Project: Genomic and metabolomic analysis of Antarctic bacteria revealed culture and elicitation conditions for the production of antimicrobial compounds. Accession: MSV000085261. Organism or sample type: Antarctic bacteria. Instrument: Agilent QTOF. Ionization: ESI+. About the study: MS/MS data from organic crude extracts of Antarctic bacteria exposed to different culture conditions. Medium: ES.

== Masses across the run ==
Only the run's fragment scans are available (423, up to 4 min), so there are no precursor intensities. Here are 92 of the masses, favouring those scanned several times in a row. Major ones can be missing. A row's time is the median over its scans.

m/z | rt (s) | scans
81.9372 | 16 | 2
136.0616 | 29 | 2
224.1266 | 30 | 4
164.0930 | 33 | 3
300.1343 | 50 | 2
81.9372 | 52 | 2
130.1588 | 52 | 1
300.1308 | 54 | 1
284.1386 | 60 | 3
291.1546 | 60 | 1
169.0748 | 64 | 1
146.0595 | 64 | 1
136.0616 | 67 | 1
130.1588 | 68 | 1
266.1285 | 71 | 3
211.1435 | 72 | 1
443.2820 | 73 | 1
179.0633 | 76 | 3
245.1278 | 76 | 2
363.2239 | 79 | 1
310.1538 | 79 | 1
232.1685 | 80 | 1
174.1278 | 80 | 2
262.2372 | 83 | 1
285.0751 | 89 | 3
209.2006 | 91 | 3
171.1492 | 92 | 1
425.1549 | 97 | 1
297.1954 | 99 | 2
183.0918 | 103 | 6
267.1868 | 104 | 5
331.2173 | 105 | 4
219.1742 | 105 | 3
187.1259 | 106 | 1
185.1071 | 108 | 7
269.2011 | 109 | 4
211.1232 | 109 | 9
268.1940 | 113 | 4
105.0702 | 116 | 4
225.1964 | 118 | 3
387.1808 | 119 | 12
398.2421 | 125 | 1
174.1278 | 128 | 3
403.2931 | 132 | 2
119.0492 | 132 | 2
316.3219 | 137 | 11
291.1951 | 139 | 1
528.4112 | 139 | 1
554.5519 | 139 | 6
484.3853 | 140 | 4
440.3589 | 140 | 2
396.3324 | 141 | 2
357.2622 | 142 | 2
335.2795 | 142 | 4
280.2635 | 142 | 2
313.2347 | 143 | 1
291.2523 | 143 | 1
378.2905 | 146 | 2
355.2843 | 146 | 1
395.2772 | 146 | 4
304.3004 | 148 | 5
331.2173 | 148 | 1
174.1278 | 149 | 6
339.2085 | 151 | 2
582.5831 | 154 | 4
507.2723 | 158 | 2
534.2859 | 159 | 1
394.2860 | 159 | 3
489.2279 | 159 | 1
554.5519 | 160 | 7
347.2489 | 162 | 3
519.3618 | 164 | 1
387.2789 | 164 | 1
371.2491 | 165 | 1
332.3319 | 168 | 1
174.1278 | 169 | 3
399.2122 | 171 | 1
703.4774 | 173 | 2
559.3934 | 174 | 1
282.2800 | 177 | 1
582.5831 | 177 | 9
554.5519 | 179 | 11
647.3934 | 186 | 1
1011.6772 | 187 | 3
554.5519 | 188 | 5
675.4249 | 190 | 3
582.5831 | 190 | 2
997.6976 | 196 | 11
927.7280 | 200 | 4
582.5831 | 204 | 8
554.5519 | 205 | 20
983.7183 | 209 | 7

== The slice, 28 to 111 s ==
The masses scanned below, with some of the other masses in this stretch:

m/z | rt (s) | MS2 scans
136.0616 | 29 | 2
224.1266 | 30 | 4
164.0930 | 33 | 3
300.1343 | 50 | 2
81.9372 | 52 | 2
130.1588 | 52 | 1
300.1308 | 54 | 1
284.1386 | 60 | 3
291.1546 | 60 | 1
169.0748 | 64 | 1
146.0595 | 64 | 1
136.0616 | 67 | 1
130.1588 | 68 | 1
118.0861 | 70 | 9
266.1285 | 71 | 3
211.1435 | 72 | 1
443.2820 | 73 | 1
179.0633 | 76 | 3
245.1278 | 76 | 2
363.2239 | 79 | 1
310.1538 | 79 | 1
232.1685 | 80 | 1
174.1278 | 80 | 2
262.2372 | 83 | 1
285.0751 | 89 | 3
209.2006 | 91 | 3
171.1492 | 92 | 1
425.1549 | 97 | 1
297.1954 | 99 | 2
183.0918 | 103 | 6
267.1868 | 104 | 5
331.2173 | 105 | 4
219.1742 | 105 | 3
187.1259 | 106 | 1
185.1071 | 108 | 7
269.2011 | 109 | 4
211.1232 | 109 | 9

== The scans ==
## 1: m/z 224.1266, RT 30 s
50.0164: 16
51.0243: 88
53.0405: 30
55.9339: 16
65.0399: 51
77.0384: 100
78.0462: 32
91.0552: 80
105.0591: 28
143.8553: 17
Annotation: Composition C12H18NO3+; not identified further. This scan alone may not settle the call. (p = 0.98).
Peak assignments: 51.0243 C4H3+ | 65.0399 C5H5+ | 77.0384 C6H5+ | 91.0552 C7H7+

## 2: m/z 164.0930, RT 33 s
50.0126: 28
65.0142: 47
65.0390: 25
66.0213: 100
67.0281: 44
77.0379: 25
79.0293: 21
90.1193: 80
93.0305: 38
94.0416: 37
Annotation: Ion C7H10N5+, likely [M+H]+ of C7H9N5; structure open. (p = 0.83).
Peak assignments: 65.0142 C3HN2+ loss of C4H9N3 | 67.0281 C3H3N2+ loss of C4H7N3 | 79.0293 C4H3N2+ loss of C3H7N3
Chance of each structure for C7H9N5 [M+H]+: 6-dimethylaminopurine, CN(C)c1ncnc2nc[nH]c12: 39% | something else: 61%

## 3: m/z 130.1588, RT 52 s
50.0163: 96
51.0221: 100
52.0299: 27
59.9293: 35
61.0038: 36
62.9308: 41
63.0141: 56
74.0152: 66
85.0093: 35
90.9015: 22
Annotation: Ion formula probably C8H20N+. This scan alone may not settle the call. Some main peaks are unassigned, so the spectrum may be mixed.

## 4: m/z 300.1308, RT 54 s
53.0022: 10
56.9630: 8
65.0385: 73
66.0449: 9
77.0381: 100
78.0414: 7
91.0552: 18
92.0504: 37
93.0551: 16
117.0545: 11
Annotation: Ion C16H18N3O3+, likely [M+H]+ of C16H17N3O3; structure open. (p = 0.74).
Peak assignments: 53.0022 C3HO+ | 65.0385 C5H5+ | 77.0381 C6H5+ | 91.0552 C7H7+ | 92.0504 C6H6N+ | 117.0545 C5H9O3+

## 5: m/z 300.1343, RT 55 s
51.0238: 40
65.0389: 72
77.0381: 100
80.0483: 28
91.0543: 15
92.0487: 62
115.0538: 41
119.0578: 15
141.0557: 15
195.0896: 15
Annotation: Ion C16H18N3O3+, likely [M+H]+ of C16H17N3O3; structure open. This scan alone may not settle the call. (p = 0.73).
Peak assignments: 51.0238 C4H3+ | 65.0389 C5H5+ | 77.0381 C6H5+ | 80.0483 C5H6N+ | 91.0543 C7H7+ | 92.0487 C6H6N+ | 115.0538 C9H7+ | 141.0557 C7H9O3+ | 195.0896 C13H11N2+

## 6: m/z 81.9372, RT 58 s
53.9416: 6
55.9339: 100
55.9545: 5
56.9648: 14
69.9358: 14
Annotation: Likely inorganic or metal-containing ion. (p = 0.80)

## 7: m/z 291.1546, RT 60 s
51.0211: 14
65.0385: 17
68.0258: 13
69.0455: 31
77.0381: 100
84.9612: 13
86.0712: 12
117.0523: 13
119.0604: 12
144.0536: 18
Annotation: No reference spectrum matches. Formula candidates: C12H23N2O6+ 0.22; C13H19N6O2+ 0.11. Small ions: 69.0455 C3H5N2+, 65.0385 C5H5+.

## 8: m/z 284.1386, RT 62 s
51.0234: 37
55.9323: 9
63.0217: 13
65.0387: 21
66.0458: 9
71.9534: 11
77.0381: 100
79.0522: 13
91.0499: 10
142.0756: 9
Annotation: Ion C16H18N3O2+, likely [M+H]+ of C16H17N3O2; structure open. (p = 0.82).
Peak assignments: 51.0234 C4H3+ | 63.0217 C5H3+ | 65.0387 C5H5+ | 77.0381 C6H5+ | 91.0499 C2H7N2O2+

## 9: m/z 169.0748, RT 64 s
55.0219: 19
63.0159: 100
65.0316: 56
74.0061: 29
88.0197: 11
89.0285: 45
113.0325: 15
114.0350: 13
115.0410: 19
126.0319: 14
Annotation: Composition C11H9N2+; not identified further. This scan alone may not settle the call. Some main peaks are unassigned, so the spectrum may be mixed.

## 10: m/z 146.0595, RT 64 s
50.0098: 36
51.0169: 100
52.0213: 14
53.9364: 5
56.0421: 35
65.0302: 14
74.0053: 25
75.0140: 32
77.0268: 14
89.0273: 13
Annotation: Composition C9H8NO+; not identified further. Some main peaks are unassigned, so the spectrum may be mixed.

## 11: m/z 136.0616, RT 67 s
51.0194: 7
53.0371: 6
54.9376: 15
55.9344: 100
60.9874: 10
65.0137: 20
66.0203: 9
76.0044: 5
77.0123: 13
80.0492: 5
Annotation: Ion formula probably C5H6N5+. Some main peaks are unassigned, so the spectrum may be mixed.

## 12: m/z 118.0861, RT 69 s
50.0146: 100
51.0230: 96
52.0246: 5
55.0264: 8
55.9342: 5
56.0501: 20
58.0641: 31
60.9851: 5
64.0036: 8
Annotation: Ion formula probably C5H12NO2+. (p = 0.67).
Peak assignments: 51.0230 C4H3+ | 56.0501 C3H6N+ loss of C2H6O2 | 58.0641 C3H8N+ loss of C2H4O2

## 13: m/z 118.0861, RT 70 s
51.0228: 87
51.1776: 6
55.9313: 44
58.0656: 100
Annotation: Ion formula probably C5H12NO2+. (p = 0.86).
Peak assignments: 51.0228 C4H3+ | 58.0656 C3H8N+ loss of C2H4O2

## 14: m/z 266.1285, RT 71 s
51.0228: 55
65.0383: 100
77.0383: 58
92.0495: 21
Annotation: Ion C16H16N3O+, likely [M+H]+ of C16H15N3O; structure open. (p = 0.74).
Peak assignments: 51.0228 C4H3+ | 65.0383 C5H5+ | 77.0383 C6H5+ | 92.0495 C6H6N+

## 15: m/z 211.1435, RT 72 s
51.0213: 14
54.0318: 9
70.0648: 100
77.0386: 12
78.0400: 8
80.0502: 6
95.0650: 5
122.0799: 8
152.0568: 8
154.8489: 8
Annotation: Tentatively Cyclo(proline-leucine), CC(C)CC1NC(=O)C2CCCN2C1=O or a related isomer (C11H18N2O2, [M+H]+). (p = 0.50).
Peak assignments: 51.0213 C4H3+ | 70.0648 C4H8N+ | 77.0386 C6H5+ | 80.0502 C5H6N+

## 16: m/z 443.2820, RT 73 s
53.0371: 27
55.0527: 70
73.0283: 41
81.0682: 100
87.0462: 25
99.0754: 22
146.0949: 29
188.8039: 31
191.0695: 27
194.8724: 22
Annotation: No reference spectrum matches. Formula: undetermined. Small ions: 73.0283 C3H5O2+, 55.0527 C4H7+.

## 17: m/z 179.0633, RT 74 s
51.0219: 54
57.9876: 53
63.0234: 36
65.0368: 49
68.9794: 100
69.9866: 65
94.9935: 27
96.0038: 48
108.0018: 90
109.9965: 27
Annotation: [M+H]+ of C9H10N2S; best candidate, uncertain: N,N-dimethyl-1,3-benzothiazol-2-amine, CN(C)c1nc2ccccc2s1. (p = 0.60).
Peak assignments: 51.0219 C4H3+ | 63.0234 C5H3+ | 65.0368 C5H5+ | 68.9794 C3HS+ | 94.9935 C5H3S+ loss of C4H8N2
Chance of each structure for C9H10N2S [M+H]+: N,N-dimethyl-1,3-benzothiazol-2-amine, CN(C)c1nc2ccccc2s1: 60% | something else: 40%

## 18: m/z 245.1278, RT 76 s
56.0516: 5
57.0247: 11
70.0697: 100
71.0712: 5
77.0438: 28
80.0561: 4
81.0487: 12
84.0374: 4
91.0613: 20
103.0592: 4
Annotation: Ion C14H17N2O2+, likely [M+H]+ of C14H16N2O2; structure open. Some main peaks are unassigned, so the spectrum may be mixed.

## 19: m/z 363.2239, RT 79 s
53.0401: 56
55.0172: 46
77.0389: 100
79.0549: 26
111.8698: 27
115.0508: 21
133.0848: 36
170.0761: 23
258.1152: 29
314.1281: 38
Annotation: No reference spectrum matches. Formula: undetermined. Small ions: 79.0549 C6H7+, 77.0389 C6H5+, 55.0172 C3H3O+.

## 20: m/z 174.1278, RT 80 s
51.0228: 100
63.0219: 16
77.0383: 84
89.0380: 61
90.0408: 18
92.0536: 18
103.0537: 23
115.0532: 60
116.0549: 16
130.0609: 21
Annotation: [M+H]+ of C12H15N; best candidate, uncertain: 2,2,4-Trimethyl-1,2-dihydroquinoline, CC1=CC(C)(C)Nc2ccccc21. (p = 0.54).
Peak assignments: 51.0228 C4H3+ | 63.0219 C5H3+ | 77.0383 C6H5+ loss of C6H11N | 89.0380 C7H5+ loss of C5H11N | 103.0537 C8H7+ loss of C4H9N | 115.0532 C9H7+ loss of C3H9N
Chance of each structure for C12H15N [M+H]+: 2,2,4-Trimethyl-1,2-dihydroquinoline, CC1=CC(C)(C)Nc2ccccc21: 54% | something else: 46%

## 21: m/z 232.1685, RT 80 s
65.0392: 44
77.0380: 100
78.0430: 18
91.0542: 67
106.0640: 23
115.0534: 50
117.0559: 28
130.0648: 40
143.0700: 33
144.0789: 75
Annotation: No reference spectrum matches. Formula candidates: C15H22NO+ 0.82. The first would be C15H21NO as [M+H]+. If C15H22NO+: peaks explained: 144.0789 C10H10N+, 130.0648 C9H8N+, 115.0534 C9H7+, 106.0640 C7H8N+, 91.0542 C7H7+, 77.0380 C6H5+, 65.0392 C5H5+.

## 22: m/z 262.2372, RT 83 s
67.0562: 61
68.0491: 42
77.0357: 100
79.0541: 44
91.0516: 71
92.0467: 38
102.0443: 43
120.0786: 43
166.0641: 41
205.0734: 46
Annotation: Ion formula probably C14H32NO3+. This scan alone may not settle the call. Some main peaks are unassigned, so the spectrum may be mixed.

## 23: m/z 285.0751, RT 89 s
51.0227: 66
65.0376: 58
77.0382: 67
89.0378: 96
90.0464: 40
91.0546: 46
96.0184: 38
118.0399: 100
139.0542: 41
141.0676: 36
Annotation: [M+H]+ of C16H12O5; probably Glycitein, COc1cc2c(=O)c(-c3ccc(O)cc3)coc2cc1O or a near isomer. (p = 0.81).
Peak assignments: 51.0227 C4H3+ | 65.0376 C5H5+ | 77.0382 C6H5+ | 89.0378 C7H5+ | 91.0546 C7H7+ | 139.0542 C11H7+
Chance of each structure for C16H12O5 [M+H]+: Glycitein, COc1cc2c(=O)c(-c3ccc(O)cc3)coc2cc1O: 46% | Prunetin, COc1cc(O)c2c(=O)c(-c3ccc(O)cc3)coc2c1: 20% | something else: 34%

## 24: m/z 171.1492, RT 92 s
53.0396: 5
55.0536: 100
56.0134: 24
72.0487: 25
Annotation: Ion C9H19N2O+, likely [M+H]+ of C9H18N2O; structure open. (p = 0.80).
Peak assignments: 53.0396 C4H5+ | 55.0536 C4H7+ | 56.0134 C2H2NO+
Chance of each structure for C9H18N2O [M+H]+: 3-Cyclohexyl-1,1-dimethylurea, CN(C)C(=O)NC1CCCCC1: 14% | N,N-dimethylazepane-1-carboxamide, CN(C)C(=O)N1CCCCCC1: 5% | something else: 81%

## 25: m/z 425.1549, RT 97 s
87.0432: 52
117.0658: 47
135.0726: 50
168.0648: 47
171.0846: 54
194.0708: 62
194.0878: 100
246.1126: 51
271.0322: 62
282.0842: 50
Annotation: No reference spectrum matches. Formula: undetermined. Small ions: 87.0432 C4H7O2+.

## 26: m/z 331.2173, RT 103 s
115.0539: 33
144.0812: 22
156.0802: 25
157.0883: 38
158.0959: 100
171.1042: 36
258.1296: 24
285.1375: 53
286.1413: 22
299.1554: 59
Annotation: [M]+ of C23H27N2; best candidate, uncertain: CN1C(=CC2=[N+](C)c3ccccc3C2(C)C)C(C)(C)c2ccccc21. (p = 0.60).
Peak assignments: 115.0539 C9H7+ | 144.0812 C10H10N+ | 156.0802 C11H10N+ | 158.0959 C11H12N+
Chance of each structure for C23H27N2 [M]+: CN1C(=CC2=[N+](C)c3ccccc3C2(C)C)C(C)(C)c2ccccc21: 60% | something else: 40%

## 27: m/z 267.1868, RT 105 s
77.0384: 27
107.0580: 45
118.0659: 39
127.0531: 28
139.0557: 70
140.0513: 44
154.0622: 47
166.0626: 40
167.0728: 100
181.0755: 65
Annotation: Ion formula probably C18H23N2+. This scan alone may not settle the call.

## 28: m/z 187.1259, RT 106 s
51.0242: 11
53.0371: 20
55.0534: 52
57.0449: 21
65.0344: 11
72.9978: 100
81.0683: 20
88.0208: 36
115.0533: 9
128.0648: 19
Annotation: Ion C9H19N2S+, likely [M+H]+ of C9H18N2S; structure open. This scan alone may not settle the call. (p = 0.84).
Peak assignments: 51.0242 C4H3+ | 53.0371 C4H5+ | 55.0534 C4H7+ | 57.0449 C2H5N2+ | 81.0683 C6H9+ | 88.0208 C3H6NS+ loss of C6H13N

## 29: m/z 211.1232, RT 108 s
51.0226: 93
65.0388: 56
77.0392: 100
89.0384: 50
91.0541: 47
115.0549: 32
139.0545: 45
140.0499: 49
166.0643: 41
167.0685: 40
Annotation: Ion C14H15N2+, likely [M+H]+ of C14H14N2; structure open. (p = 0.88).
Peak assignments: 51.0226 C4H3+ | 65.0388 C5H5+ | 77.0392 C6H5+ | 89.0384 C7H5+ | 91.0541 C7H7+ | 115.0549 C9H7+ loss of C5H8N2 | 139.0545 C11H7+ loss of C3H8N2 | 140.0499 C10H6N+ loss of C4H9N | 166.0643 C12H8N+ loss of C2H7N
Chance of each structure for C14H14N2 [M+H]+: N,N-diphenylaziridin-1-amine, c1ccc(N(c2ccccc2)N2CC2)cc1: 7% | 2-ethenyl-1,1-diphenylhydrazine, C=CNN(c1ccccc1)c1ccccc1: 5% | something else: 88%

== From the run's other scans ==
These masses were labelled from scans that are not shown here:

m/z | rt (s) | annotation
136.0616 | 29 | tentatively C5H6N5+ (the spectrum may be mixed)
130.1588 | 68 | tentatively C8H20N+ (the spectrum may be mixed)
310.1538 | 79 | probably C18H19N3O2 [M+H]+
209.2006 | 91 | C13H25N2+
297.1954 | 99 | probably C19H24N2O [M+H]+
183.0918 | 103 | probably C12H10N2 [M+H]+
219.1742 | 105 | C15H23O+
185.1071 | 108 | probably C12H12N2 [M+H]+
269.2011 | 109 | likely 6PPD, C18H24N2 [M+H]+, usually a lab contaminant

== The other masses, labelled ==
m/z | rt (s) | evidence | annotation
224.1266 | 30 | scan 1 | probably C12H18NO3+
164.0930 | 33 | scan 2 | probably C7H9N5 [M+H]+
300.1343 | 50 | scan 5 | probably C16H17N3O3 [M+H]+
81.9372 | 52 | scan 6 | probably an inorganic or metal-containing ion
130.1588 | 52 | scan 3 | tentatively C8H20N+ (the spectrum may be mixed)
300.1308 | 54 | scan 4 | probably C16H17N3O3 [M+H]+
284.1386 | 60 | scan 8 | probably C16H17N3O2 [M+H]+
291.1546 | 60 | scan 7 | unknown
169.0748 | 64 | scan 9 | probably C11H9N2+ (the spectrum may be mixed)
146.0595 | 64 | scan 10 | probably C9H8NO+ (the spectrum may be mixed)
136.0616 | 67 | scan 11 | tentatively C5H6N5+ (the spectrum may be mixed)
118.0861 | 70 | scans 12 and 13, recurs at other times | tentatively C5H12NO2+ (perhaps background, or a peak's tail)
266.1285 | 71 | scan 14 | probably C16H15N3O [M+H]+
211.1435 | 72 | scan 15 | tentatively Cyclo(proline-leucine) or an isomer, C11H18N2O2 [M+H]+
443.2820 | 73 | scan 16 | unknown
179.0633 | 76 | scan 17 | tentatively N,N-dimethyl-1,3-benzothiazol-2-amine, C9H10N2S [M+H]+, usually a lab contaminant
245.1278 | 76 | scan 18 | probably C14H16N2O2 [M+H]+ (the spectrum may be mixed)
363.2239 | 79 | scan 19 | unknown
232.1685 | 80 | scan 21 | unknown
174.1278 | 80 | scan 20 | tentatively 2,2,4-Trimethyl-1,2-dihydroquinoline, C12H15N [M+H]+, usually a lab contaminant
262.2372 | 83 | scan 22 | tentatively C14H32NO3+ (the spectrum may be mixed)
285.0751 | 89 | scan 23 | likely Glycitein or an isomer, C16H12O5 [M+H]+
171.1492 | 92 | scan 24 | probably C9H18N2O [M+H]+
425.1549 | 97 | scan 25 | unknown
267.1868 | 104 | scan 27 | tentatively C18H23N2+
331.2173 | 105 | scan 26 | tentatively CN1C(=CC2=[N+](C)c3ccccc3C2(C)C)C(C)(C)c2ccccc21, C23H27N2 [M]+, usually a lab contaminant
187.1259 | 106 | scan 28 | probably C9H18N2S [M+H]+
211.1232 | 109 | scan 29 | probably C14H14N2 [M+H]+